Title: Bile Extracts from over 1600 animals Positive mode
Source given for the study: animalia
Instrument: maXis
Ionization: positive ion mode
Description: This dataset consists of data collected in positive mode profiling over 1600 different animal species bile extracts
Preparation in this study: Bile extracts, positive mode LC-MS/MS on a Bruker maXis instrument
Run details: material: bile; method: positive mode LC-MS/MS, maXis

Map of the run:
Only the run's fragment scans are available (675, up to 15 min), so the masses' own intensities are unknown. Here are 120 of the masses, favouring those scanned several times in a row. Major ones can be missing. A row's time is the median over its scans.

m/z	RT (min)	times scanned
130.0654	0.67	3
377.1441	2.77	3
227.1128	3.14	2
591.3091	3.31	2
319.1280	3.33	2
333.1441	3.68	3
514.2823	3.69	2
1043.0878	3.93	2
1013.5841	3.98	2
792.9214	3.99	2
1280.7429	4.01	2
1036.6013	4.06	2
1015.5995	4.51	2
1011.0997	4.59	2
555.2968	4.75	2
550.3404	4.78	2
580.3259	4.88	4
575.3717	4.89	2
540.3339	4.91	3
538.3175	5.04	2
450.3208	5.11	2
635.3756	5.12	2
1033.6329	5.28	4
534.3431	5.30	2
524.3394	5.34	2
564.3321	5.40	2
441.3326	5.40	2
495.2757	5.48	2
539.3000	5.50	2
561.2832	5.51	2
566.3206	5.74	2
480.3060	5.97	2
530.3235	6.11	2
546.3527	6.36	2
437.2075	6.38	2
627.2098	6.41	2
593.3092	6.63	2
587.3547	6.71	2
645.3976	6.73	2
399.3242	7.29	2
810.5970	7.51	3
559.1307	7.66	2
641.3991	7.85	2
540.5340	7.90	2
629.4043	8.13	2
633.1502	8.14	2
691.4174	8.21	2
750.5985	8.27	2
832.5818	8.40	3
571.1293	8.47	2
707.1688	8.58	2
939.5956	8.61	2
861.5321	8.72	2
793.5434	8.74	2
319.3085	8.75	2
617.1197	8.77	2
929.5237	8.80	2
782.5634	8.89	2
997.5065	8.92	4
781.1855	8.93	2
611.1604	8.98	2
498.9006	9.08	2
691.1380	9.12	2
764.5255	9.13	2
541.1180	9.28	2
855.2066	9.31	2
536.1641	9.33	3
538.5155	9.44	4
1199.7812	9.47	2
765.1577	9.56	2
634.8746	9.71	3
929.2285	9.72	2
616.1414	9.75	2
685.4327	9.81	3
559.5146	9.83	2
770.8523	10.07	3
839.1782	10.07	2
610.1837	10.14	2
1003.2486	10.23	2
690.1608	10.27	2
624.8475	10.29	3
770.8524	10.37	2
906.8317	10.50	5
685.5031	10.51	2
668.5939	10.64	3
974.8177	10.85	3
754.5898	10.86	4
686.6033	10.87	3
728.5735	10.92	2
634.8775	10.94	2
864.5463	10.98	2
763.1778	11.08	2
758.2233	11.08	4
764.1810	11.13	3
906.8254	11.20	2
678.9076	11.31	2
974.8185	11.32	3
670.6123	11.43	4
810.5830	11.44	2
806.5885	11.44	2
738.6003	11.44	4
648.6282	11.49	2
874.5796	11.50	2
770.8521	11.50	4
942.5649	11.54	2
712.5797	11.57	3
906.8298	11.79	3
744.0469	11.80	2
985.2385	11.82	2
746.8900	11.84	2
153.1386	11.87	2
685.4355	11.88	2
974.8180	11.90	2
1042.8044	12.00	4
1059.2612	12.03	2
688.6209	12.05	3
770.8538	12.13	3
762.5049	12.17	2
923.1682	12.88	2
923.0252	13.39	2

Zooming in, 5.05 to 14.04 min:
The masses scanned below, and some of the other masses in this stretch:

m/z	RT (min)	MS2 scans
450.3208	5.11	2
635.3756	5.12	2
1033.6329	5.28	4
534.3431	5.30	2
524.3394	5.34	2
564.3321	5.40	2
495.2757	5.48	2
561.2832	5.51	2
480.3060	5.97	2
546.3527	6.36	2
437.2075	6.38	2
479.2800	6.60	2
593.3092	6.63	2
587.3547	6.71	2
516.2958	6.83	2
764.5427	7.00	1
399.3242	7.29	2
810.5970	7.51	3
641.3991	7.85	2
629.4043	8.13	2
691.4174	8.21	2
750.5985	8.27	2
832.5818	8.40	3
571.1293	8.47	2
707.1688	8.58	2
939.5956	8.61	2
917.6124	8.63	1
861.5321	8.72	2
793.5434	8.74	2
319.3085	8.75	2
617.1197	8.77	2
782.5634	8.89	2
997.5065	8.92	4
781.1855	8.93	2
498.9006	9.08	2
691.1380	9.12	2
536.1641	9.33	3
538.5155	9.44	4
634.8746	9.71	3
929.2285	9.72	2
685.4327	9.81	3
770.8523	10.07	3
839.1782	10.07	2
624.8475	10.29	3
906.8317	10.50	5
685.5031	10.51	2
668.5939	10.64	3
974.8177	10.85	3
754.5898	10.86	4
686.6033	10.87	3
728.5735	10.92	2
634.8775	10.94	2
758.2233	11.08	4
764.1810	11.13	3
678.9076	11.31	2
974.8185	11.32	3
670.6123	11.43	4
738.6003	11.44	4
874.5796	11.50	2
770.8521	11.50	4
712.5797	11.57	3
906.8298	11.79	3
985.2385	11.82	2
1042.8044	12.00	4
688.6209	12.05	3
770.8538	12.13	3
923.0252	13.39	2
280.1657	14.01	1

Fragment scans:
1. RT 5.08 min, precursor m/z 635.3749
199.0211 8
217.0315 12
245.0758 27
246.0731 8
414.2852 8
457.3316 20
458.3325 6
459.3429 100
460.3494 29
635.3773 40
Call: Tentative composition C33H56NaO10+.
Fragment ions: 199.0211 = C6H8NaO6+; 217.0315 = C6H10NaO7+; 459.3429 = C27H48NaO4+; 635.3773 = C33H56NaO10+ (precursor)

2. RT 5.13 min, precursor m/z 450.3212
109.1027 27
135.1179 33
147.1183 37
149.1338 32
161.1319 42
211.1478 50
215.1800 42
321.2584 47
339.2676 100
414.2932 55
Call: Ion formula C26H44NO5+; adduct and structure open. A better scan would help confirm this. Much of the strong signal is not assigned to this ion.

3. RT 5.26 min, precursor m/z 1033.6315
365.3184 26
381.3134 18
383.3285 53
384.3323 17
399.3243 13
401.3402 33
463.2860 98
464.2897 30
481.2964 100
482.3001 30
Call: Tentative composition C54H97O14S2+. Class: Steroids and steroid derivatives.
Fragment ions: 365.3184 = C27H41+; 381.3134 = C27H41O+; 383.3285 = C27H43O+; 399.3243 = C27H43O2+; 401.3402 = C27H45O2+

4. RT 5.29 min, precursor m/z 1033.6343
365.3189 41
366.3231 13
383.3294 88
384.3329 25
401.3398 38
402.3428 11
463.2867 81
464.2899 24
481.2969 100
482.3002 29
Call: Tentative composition C54H97O14S2+.
Fragment ions: 365.3189 = C27H41+; 383.3294 = C27H43O+; 401.3398 = C27H45O2+

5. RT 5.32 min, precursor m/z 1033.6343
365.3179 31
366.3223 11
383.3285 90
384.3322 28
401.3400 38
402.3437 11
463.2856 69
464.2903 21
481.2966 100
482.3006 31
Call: Tentative composition C54H97O14S2+.
Fragment ions: 365.3179 = C27H41+; 383.3285 = C27H43O+; 401.3400 = C27H45O2+

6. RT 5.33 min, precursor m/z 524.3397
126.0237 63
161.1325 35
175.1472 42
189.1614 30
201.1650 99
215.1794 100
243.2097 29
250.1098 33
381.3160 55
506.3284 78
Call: Tentatively 3alpha,7alpha-dihydroxy-5beta-cholestan-26-oyl taurine, CC(CCCC(C)C1CCC2C3C(O)CC4CC(O)CCC4(C)C3CCC12C)C(=O)NCCS(=O)(=O)O or a related isomer (C29H51NO6S, [M+H-H2O]+).
Fragment ions: 161.1325 = C12H17+; 175.1472 = C13H19+; 201.1650 = C15H21+; 215.1794 = C16H23+; 243.2097 = C18H27+; 250.1098 = C10H20NO4S+; 506.3284 = C29H48NO4S+
Chance of each structure for C29H51NO6S [M+H-H2O]+: 3alpha,7alpha-dihydroxy-5beta-cholestan-26-oyl taurine, CC(CCCC(C)C1CCC2C3C(O)CC4CC(O)CCC4(C)C3CCC12C)C(=O)NCCS(=O)(=O)O: 41%; other: 59%

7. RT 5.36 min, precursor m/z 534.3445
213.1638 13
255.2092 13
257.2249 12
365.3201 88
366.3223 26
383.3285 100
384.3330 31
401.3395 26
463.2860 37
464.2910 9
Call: Tentative composition C27H52NO7S+.

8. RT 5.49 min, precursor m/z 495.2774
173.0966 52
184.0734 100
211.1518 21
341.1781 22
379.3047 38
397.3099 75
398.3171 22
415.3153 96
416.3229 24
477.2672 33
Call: Mass differences fit H2O to 477.2672.

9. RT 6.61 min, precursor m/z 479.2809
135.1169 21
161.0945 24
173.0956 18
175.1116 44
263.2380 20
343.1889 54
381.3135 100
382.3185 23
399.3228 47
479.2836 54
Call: Tentative composition C27H43O5S+. Class: Steroids and steroid derivatives.
Fragment ions: 135.1169 = C10H15+; 161.0945 = C11H13O+; 173.0956 = C12H13O+; 175.1116 = C12H15O+; 263.2380 = C18H31O+; 343.1889 = C21H27O4+; 381.3135 = C27H41O+; 399.3228 = C27H43O2+; 479.2836 = C27H43O5S+ (precursor)
Chance of each structure for C27H42O5S [M+H]+: CC(CCCC(C)C1CCC2C3C=CC4=CC(=O)CCC4(C)C3CCC12C)COS(=O)(=O)O (in silico): 11%; other: 89%

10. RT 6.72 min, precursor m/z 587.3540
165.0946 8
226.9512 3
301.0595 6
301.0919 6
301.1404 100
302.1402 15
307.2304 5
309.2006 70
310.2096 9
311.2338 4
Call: Tentative composition C34H51O8+. A better scan would help confirm this. Much of the strong signal is not assigned to this ion.

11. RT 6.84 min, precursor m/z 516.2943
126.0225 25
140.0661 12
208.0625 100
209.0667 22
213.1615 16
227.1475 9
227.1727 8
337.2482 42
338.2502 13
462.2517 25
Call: Tentative composition C26H46NO7S+. Class: Steroids and steroid derivatives.
Fragment ions: 126.0225 = C2H8NO3S+; 208.0625 = C7H14NO4S+; 227.1475 = C13H23OS+; 462.2517 = C22H40NO7S+

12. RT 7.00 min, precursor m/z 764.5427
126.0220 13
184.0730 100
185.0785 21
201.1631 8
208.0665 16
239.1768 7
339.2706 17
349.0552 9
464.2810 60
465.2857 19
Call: Tentative composition C40H79NO10P+. Class: Glycerophospholipids.
Fragment ions: 184.0730 = C5H15NO4P+; 201.1631 = C15H21+; 239.1768 = C11H28O3P+; 339.2706 = C24H35O+

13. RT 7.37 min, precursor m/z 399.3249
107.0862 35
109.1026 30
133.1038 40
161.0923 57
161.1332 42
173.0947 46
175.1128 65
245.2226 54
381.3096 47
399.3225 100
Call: Ion formula C27H43O2+; adduct and structure open. Much of the strong signal is not assigned to this ion.

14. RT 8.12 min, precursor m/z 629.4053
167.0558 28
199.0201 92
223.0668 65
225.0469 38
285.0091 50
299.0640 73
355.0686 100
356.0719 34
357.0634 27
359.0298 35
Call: Likely siloxane background ion.

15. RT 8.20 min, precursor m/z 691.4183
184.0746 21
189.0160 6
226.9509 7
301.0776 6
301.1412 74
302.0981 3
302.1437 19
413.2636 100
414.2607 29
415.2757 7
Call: C40H60NaO8+; most likely C40H60O8 as [M+Na]+. No structure assigned.
Fragment ions: 189.0160 = C8H6NaO4+; 413.2636 = C24H38NaO4+

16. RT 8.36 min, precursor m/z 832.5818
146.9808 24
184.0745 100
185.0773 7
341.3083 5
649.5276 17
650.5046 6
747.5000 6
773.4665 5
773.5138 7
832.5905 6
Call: Probably PC 40:7, C48H82NO8P, as [M+H]+.
Fragment ions: 649.5276 = C40H74O4P+; 747.5000 = C43H72O8P+; 773.5138 = C45H74O8P+; 832.5905 = C48H83NO8P+ (precursor)

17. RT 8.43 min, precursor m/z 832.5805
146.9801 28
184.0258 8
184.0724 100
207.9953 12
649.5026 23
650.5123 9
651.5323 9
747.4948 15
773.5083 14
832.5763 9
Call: C48H83NO8P+; most likely C48H82NO8P as [M+H]+. No structure assigned. Class: Glycerophospholipids.
Fragment ions: 184.0724 = C5H15NO4P+; 747.4948 = C43H72O8P+; 773.5083 = C45H74O8P+; 832.5763 = C48H83NO8P+ (precursor)

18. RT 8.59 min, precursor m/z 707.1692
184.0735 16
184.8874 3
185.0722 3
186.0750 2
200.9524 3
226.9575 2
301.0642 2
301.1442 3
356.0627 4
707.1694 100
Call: Likely siloxane background ion. A better scan would help confirm this.

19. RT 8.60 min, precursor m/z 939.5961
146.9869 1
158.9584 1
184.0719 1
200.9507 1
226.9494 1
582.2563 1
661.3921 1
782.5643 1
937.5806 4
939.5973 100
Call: Tentative composition C49H89NaO13P+. A better scan would help confirm this.

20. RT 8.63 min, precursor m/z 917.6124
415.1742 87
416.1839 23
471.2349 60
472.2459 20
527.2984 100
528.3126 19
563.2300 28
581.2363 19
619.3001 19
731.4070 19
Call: Tentatively CC(C)(C)c1cc(CCC(=O)OCC(CO)(COC(=O)CCc2cc(C(C)(C)C)c(O)c(C(C)(C)C)c2)COC(=O)CCc2cc(C(C)(C)C)c(O)c(C(C)(C)C)c2)cc(C(C)(C)C)c1O (C56H84O10, [M+H]+). A better scan would help confirm this.
Fragment ions: 415.1742 = C23H27O7+; 527.2984 = C31H43O7+; 563.2300 = C32H35O9+; 581.2363 = C32H37O10+
Chance of each structure for C56H84O10 [M+H]+: CC(C)(C)c1cc(CCC(=O)OCC(CO)(COC(=O)CCc2cc(C(C)(C)C)c(O)c(C(C)(C)C)c2)COC(=O)CCc2cc(C(C)(C)C)c(O)c(C(C)(C)C)c2)cc(C(C)(C)C)c1O: 68%; other: 32%

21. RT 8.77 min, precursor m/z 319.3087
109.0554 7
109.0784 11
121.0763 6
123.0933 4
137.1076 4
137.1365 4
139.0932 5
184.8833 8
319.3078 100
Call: Tentative composition C21H39N2+.

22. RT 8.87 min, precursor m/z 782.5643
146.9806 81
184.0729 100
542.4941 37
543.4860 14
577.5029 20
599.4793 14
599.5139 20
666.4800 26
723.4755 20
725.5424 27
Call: A weak lead: PC 36:4, C44H80NO8P, [M+H]+.
Fragment ions: 184.0729 = C5H15NO4P+; 542.4941 = C36H64NO2+; 666.4800 = C38H69NO6P+; 725.5424 = C42H78O7P+

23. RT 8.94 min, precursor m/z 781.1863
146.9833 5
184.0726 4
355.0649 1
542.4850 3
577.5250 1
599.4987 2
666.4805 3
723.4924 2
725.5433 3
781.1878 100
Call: Likely siloxane background ion. A better scan would help confirm this.

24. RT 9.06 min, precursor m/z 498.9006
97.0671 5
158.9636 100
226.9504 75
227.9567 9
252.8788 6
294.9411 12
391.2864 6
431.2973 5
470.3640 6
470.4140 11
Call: Likely salt cluster ion.

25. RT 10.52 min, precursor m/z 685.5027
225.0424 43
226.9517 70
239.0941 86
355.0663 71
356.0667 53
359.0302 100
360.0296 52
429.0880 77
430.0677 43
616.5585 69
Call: Likely siloxane background ion. A better scan would help confirm this.

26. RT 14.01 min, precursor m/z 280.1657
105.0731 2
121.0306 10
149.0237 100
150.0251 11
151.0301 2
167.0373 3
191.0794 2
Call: Formula candidates: C14H22N3O3+, score 0.16.

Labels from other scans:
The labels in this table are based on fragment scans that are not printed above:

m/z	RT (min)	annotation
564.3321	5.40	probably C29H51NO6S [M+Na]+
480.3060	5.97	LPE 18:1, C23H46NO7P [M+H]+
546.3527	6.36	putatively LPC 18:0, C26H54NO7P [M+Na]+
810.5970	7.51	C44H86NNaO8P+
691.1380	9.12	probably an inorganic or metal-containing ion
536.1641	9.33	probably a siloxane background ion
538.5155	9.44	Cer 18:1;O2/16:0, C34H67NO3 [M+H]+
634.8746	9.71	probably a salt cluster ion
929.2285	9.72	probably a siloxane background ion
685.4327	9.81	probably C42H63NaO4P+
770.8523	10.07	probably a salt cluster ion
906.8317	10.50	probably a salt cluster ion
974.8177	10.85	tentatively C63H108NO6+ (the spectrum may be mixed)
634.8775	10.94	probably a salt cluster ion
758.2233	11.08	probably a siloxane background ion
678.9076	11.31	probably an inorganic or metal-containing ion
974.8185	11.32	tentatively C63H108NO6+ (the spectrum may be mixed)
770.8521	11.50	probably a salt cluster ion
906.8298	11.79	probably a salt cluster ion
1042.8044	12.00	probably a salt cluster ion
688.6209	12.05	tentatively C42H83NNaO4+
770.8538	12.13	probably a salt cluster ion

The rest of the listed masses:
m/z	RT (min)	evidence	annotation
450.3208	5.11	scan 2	probably C26H44NO5+ (the spectrum may be mixed)
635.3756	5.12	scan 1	tentatively C33H56NaO10+
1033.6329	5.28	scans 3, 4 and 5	tentatively C54H97O14S2+
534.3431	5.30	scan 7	tentatively C27H52NO7S+
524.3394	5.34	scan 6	tentatively 3alpha,7alpha-dihydroxy-5beta-cholestan-26-oyl taurine or an isomer, C29H51NO6S [M+H-H2O]+
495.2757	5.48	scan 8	not assigned
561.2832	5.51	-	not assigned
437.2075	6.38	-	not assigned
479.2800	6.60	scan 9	tentatively C27H43O5S+
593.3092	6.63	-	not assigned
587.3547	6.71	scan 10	tentatively C34H51O8+ (the spectrum may be mixed)
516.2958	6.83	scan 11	tentatively C26H46NO7S+
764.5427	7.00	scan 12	tentatively C40H79NO10P+
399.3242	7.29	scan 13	probably C27H43O2+ (the spectrum may be mixed)
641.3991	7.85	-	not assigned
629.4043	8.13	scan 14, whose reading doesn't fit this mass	not assigned
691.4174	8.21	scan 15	probably C40H60O8 [M+Na]+
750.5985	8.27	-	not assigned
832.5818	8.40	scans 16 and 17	likely PC 40:7, C48H82NO8P [M+H]+
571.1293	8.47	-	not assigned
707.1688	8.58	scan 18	probably a siloxane background ion
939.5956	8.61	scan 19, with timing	tentatively C49H89NaO13P+, though it may just be [M+Na]+ of the molecule that gives 917.6124 (C56H84O10), usually a lab contaminant
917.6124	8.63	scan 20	tentatively CC(C)(C)c1cc(CCC(=O)OCC(CO)(COC(=O)CCc2cc(C(C)(C)C)c(O)c(C(C)(C)C)c2)COC(=O)CCc2cc(C(C)(C)C)c(O)c(C(C)(C)C)c2)cc(C(C)(C)C)c1O, C56H84O10 [M+H]+, usually a lab contaminant
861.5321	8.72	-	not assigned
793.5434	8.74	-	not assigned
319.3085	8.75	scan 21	tentatively C21H39N2+
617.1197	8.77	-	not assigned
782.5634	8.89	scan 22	tentatively PC 36:4, C44H80NO8P [M+H]+
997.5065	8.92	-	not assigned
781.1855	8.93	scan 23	probably a siloxane background ion
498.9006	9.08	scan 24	probably a salt cluster ion
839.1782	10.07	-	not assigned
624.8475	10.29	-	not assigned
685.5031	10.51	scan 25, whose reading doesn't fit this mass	not assigned
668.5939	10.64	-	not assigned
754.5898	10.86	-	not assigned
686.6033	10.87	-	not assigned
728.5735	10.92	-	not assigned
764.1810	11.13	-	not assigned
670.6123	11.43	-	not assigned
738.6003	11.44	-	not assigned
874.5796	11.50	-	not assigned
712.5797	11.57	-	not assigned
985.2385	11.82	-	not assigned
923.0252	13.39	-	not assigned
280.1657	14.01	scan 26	not assigned